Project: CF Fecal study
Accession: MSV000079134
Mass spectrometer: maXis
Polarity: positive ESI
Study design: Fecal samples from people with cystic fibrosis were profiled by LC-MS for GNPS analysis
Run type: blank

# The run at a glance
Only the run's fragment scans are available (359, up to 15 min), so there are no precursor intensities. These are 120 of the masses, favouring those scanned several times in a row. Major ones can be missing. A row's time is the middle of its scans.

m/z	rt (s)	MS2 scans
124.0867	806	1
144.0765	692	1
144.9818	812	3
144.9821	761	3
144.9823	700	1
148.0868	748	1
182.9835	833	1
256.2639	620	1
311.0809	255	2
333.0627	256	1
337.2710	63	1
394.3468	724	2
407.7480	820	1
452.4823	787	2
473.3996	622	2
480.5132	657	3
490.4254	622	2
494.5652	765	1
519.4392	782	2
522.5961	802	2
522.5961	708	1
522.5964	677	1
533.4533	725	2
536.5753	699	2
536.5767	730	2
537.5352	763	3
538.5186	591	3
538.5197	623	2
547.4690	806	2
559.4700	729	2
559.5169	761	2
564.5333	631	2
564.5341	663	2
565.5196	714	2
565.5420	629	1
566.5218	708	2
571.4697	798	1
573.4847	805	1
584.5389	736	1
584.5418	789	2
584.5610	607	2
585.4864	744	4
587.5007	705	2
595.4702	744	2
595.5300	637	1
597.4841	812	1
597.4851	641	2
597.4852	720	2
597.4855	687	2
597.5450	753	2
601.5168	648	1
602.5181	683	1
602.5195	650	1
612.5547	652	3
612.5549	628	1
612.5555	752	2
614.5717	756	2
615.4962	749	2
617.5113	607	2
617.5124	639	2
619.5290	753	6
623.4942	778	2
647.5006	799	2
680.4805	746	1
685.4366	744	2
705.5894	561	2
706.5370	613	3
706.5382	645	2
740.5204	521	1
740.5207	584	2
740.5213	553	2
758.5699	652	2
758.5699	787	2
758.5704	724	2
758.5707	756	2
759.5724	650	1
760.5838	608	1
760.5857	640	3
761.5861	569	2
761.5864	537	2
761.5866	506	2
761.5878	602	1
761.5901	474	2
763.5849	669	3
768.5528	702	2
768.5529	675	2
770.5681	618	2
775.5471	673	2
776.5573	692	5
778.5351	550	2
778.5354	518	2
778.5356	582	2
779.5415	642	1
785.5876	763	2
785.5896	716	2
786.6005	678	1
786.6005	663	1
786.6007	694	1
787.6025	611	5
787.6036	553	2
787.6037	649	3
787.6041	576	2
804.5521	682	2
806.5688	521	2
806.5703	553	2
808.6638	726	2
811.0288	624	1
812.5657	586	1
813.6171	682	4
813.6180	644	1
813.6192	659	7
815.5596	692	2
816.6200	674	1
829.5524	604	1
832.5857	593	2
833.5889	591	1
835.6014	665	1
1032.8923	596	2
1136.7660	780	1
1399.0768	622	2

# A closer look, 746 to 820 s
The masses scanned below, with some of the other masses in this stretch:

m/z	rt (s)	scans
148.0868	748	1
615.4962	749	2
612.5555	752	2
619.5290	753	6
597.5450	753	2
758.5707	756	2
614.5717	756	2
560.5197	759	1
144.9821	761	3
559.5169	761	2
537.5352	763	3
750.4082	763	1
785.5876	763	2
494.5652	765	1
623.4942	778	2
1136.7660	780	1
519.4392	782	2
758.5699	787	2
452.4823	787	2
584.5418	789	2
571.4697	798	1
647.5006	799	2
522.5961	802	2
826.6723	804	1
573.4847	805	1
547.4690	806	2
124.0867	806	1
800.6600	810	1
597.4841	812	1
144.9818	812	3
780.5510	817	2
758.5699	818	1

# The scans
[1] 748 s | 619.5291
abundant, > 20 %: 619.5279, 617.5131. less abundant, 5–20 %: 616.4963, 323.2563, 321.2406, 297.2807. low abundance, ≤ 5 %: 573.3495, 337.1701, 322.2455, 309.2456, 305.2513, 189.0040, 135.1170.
Tentative composition C37H72NaO5+.

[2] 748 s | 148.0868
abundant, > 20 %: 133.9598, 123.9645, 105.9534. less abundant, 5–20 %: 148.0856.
Reads as inorganic or metal-containing ion.

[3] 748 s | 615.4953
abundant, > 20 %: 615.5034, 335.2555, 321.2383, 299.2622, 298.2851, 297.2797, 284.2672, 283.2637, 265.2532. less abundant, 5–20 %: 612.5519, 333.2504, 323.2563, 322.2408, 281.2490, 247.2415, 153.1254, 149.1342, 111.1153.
Tentative composition C37H68NaO5+.
Assigned peaks: 153.1254: C8H18NaO+; 247.2415: C18H31+; 265.2532: C18H33O+; 281.2490: C18H33O2+; 283.2637: C18H35O2+; 297.2797: C19H37O2+; 321.2383: C18H34NaO3+; 335.2555: C19H36NaO3+

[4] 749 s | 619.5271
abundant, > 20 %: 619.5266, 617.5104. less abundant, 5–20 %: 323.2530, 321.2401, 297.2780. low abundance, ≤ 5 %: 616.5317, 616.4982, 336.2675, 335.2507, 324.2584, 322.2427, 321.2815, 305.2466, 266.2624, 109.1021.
Tentative composition C39H71O5+. This scan alone may not settle the call.

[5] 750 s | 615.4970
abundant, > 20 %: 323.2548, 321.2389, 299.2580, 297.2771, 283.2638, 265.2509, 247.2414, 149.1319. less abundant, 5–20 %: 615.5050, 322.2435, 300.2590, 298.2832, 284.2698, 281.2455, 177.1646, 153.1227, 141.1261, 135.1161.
Fragments with one fitting formula: 149.1319 C11H17+, 135.1161 C10H15+. Formula: undetermined. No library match.

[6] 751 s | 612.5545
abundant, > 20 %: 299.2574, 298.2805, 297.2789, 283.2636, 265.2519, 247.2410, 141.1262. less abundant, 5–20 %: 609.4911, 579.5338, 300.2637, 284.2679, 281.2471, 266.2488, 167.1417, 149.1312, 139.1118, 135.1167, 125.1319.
Ion C37H74NO5+, likely [M+NH4]+ of C37H70O5; structure open.
Assigned peaks: 125.1319: C9H17+; 135.1167: C10H15+; 139.1118: C9H15O+; 247.2410: C18H31+; 265.2519: C18H33O+; 266.2488: C17H32NO+; 281.2471: C18H33O2+; 283.2636: C18H35O2+; 297.2789: C19H37O2+; 299.2574: C18H35O3+

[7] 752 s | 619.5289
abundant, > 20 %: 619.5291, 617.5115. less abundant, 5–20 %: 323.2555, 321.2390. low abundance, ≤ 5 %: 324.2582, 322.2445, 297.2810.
Tentative composition C37H72NaO5+.

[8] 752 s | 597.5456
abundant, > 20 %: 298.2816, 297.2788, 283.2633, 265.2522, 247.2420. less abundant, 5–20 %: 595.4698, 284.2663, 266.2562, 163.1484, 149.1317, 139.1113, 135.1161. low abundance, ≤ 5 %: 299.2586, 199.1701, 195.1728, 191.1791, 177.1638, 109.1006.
Ion C37H73O5+, likely [M+H]+ of C37H72O5; structure open. Likely class: Fatty Acyls.
Chance of each structure for C37H72O5 [M+H]+: (18-methoxy-18-oxooctadecan-7-yl) 12-hydroxyoctadecanoate, CCCCCCC(O)CCCCCCCCCCC(=O)OC(CCCCCC)CCCCCCCCCCC(=O)OC (0.10); CCCCCCCCC(CCCCCCCCC(=O)OC)OC(=O)CCCCCCCCCCC(O)CCCCCC (in silico) (0.03); not listed (0.87)
Assigned peaks: 109.1006: C8H13+; 135.1161: C10H15+; 139.1113: C9H15O+; 149.1317: C11H17+; 163.1484: C12H19+; 177.1638: C13H21+; 191.1791: C14H23+; 199.1701: C12H23O2+; 247.2420: C18H31+; 265.2522: C18H33O+; 283.2633: C18H35O2+; 297.2788: C19H37O2+; 299.2586: C18H35O3+

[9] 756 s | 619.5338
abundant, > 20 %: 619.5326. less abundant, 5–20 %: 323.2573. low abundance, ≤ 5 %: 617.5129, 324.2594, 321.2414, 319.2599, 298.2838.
Elutes with scan 8, and the two masses fit one molecule, C37H72O5, as [M+H]+ there and [M+Na]+ here. Going by this scan only: Tentative composition C39H71O5+. This scan alone may not settle the call.
Assigned peaks: 321.2414: C20H33O3+; 323.2573: C20H35O3+; 619.5326: C39H71O5+ precursor

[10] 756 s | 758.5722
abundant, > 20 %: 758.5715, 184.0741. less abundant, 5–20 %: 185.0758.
phosphatidylcholine; PC 34:2; C42H80NO8P; [M+H]+.

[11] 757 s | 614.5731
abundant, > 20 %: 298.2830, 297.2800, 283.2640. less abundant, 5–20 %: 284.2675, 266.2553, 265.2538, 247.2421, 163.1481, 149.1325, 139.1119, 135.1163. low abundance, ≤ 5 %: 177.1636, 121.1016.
Appears at about the same time as scan 8, and the two masses fit one molecule, C37H72O5, as [M+H]+ there and [M+NH4]+ here. [M+NH4]+ of C37H72O5; a weak lead is (18-methoxy-18-oxooctadecan-7-yl) 12-hydroxyoctadecanoate, CCCCCCC(O)CCCCCCCCCCC(=O)OC(CCCCCC)CCCCCCCCCCC(=O)OC or something close to it. Likely class: Fatty Acyls.
Chance of each structure for C37H72O5 [M+NH4]+: (18-methoxy-18-oxooctadecan-7-yl) 12-hydroxyoctadecanoate, CCCCCCC(O)CCCCCCCCCCC(=O)OC(CCCCCC)CCCCCCCCCCC(=O)OC (0.18); not listed (0.82)
Assigned peaks: 121.1016: C9H13+; 135.1163: C10H15+; 139.1119: C9H15O+; 149.1325: C11H17+; 163.1481: C12H19+; 177.1636: C13H21+; 247.2421: C18H31+; 265.2538: C18H33O+; 283.2640: C18H35O2+; 297.2800: C19H37O2+

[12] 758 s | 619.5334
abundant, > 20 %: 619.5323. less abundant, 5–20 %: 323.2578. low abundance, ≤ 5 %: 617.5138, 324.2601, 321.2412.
Elutes with scan 11, and the two masses fit one molecule, C37H72O5, as [M+NH4]+ there and [M+Na]+ here. From this scan alone: Tentative composition C39H71O5+. This scan alone may not settle the call.
Assigned peaks: 321.2412: C20H33O3+; 323.2578: C20H35O3+; 619.5323: C39H71O5+ precursor

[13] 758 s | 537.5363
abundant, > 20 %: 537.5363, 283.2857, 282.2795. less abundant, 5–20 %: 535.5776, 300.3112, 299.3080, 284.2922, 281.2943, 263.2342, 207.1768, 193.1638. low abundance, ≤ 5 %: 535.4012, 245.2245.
Candidate ion formulas, none certain: C34H69N2O2+ 0.39. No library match.

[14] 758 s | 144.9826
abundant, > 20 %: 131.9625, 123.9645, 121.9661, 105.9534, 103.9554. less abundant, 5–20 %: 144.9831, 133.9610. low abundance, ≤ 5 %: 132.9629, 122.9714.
Reads as inorganic or metal-containing ion.

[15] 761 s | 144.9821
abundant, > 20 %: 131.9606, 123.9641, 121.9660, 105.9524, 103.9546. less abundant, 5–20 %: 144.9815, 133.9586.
Reads as inorganic or metal-containing ion.

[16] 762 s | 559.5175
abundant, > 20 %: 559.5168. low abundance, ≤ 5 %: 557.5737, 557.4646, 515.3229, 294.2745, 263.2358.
The ion is C34H68N2NaO2+. This ion alone may not settle the call.

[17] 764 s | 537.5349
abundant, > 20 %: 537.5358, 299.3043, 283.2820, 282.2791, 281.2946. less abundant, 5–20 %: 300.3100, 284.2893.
[M+H]+ of C34H68N2O2; a weak lead is N-[2-(hexadecanoylamino)ethyl]hexadecanamide, CCCCCCCCCCCCCCCC(=O)NCCNC(=O)CCCCCCCCCCCCCCC or something close to it. Likely class: Fatty Acyls.
Assigned peaks: 281.2946: C18H37N2+; 282.2791: C18H36NO+; 299.3043: C18H39N2O+; 537.5358: C34H69N2O2+ precursor

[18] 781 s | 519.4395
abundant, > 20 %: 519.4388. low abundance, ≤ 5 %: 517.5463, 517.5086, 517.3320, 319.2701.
The ion is C31H60NaO4+. This ion alone may not settle the call.

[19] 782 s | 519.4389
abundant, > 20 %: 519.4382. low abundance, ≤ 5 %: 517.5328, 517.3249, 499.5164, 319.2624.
The ion is C31H60NaO4+. This ion alone may not settle the call.

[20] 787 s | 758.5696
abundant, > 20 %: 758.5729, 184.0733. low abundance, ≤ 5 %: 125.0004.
Lipid: PC 34:2 (C42H80NO8P, [M+H]+).
Assigned peaks: 125.0004: C2H6O4P+; 758.5729: C42H81NO8P+ precursor

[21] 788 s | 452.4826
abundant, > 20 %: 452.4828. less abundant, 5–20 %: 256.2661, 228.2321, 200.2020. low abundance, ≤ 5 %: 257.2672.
Ion C30H62NO+, likely [M+H]+ of C30H61NO; structure open.
Chance of each structure for C30H61NO [M+H]+: N-octadecyldodecanamide, CCCCCCCCCCCCCCCCCCNC(=O)CCCCCCCCCCC (0.27); N-hexadecyltetradecanamide, CCCCCCCCCCCCCCCCNC(=O)CCCCCCCCCCCCC (0.16); N-tetradecylhexadecanamide, CCCCCCCCCCCCCCCC(=O)NCCCCCCCCCCCCCC (0.04); not listed (0.53)
Assigned peaks: 200.2020: C12H26NO+; 228.2321: C14H30NO+; 452.4828: C30H62NO+ precursor

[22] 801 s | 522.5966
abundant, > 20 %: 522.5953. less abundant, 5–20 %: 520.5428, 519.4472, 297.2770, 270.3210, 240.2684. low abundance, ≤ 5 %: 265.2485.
Tentative composition C36H76N+.

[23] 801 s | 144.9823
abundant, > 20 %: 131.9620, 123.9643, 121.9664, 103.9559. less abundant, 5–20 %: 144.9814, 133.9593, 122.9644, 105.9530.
Reads as inorganic or metal-containing ion.

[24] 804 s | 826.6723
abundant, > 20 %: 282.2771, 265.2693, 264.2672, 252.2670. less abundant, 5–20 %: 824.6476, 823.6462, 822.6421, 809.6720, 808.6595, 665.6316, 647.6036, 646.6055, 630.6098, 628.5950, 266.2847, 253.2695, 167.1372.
Precursor loses H2O to 808.6595, C6H12O6 to 646.6055. Formula: undetermined. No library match. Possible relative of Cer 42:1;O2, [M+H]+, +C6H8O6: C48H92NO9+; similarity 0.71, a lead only.

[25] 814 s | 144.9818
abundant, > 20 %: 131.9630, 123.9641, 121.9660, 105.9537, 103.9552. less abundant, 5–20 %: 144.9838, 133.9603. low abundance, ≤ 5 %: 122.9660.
Reads as inorganic or metal-containing ion.

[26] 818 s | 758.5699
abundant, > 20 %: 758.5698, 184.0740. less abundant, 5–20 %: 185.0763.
[M+H]+ of PC 34:2, C42H80NO8P.

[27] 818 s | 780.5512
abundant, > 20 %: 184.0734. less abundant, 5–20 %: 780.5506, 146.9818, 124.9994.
Tentative composition C42H80NNaO8P+. Likely class: Glycerophospholipids.
Assigned peaks: 146.9818: C2H5NaO4P+; 780.5506: C42H80NNaO8P+ precursor

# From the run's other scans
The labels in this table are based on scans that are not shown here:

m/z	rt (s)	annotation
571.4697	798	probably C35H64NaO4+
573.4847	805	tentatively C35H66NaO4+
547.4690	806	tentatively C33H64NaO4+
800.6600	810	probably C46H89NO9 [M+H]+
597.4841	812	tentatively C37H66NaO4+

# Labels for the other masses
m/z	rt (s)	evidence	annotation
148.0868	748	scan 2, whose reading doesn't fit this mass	not assigned
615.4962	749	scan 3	tentatively C37H68NaO5+
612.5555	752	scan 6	probably C37H70O5 [M+NH4]+
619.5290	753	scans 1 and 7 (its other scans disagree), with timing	probably [M+Na]+ of the molecule that gives 614.5717 (C37H72O5)
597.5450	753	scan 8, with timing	probably [M+H]+ of the molecule that gives 614.5717 (C37H72O5)
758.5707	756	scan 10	PC 34:2, C42H80NO8P [M+H]+
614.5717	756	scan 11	tentatively (18-methoxy-18-oxooctadecan-7-yl) 12-hydroxyoctadecanoate or an isomer, C37H72O5 [M+NH4]+
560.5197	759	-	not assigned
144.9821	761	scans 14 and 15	probably an inorganic or metal-containing ion
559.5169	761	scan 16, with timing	probably [M+Na]+ of the molecule that gives 537.5352 (tentatively N-[2-(hexadecanoylamino)ethyl]hexadecanamide or an isomer), usually a lab contaminant
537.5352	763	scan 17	tentatively N-[2-(hexadecanoylamino)ethyl]hexadecanamide or an isomer, C34H68N2O2 [M+H]+, usually a lab contaminant
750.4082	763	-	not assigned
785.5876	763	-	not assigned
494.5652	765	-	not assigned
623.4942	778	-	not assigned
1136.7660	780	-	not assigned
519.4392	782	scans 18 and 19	probably C31H60NaO4+
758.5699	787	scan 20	PC 34:2, C42H80NO8P [M+H]+
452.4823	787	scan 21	probably C30H61NO [M+H]+
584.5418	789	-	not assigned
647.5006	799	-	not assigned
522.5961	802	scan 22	tentatively C36H76N+
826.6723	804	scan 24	not assigned
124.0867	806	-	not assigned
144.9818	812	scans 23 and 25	probably an inorganic or metal-containing ion
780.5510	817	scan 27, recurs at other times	tentatively C42H80NNaO8P+ (perhaps background, or a peak's tail)
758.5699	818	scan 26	PC 34:2, C42H80NO8P [M+H]+

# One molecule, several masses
- At 756 s, 3 masses probably come from one molecule, tentatively (18-methoxy-18-oxooctadecan-7-yl) 12-hydroxyoctadecanoate or an isomer (C37H72O5): 614.5717 [M+NH4]+, 597.5450 [M+H]+ and 619.5290 [M+Na]+.
- At 763 s, 2 masses probably come from one molecule, tentatively N-[2-(hexadecanoylamino)ethyl]hexadecanamide or an isomer (C34H68N2O2), usually a lab contaminant: 537.5352 [M+H]+ and 559.5169 [M+Na]+.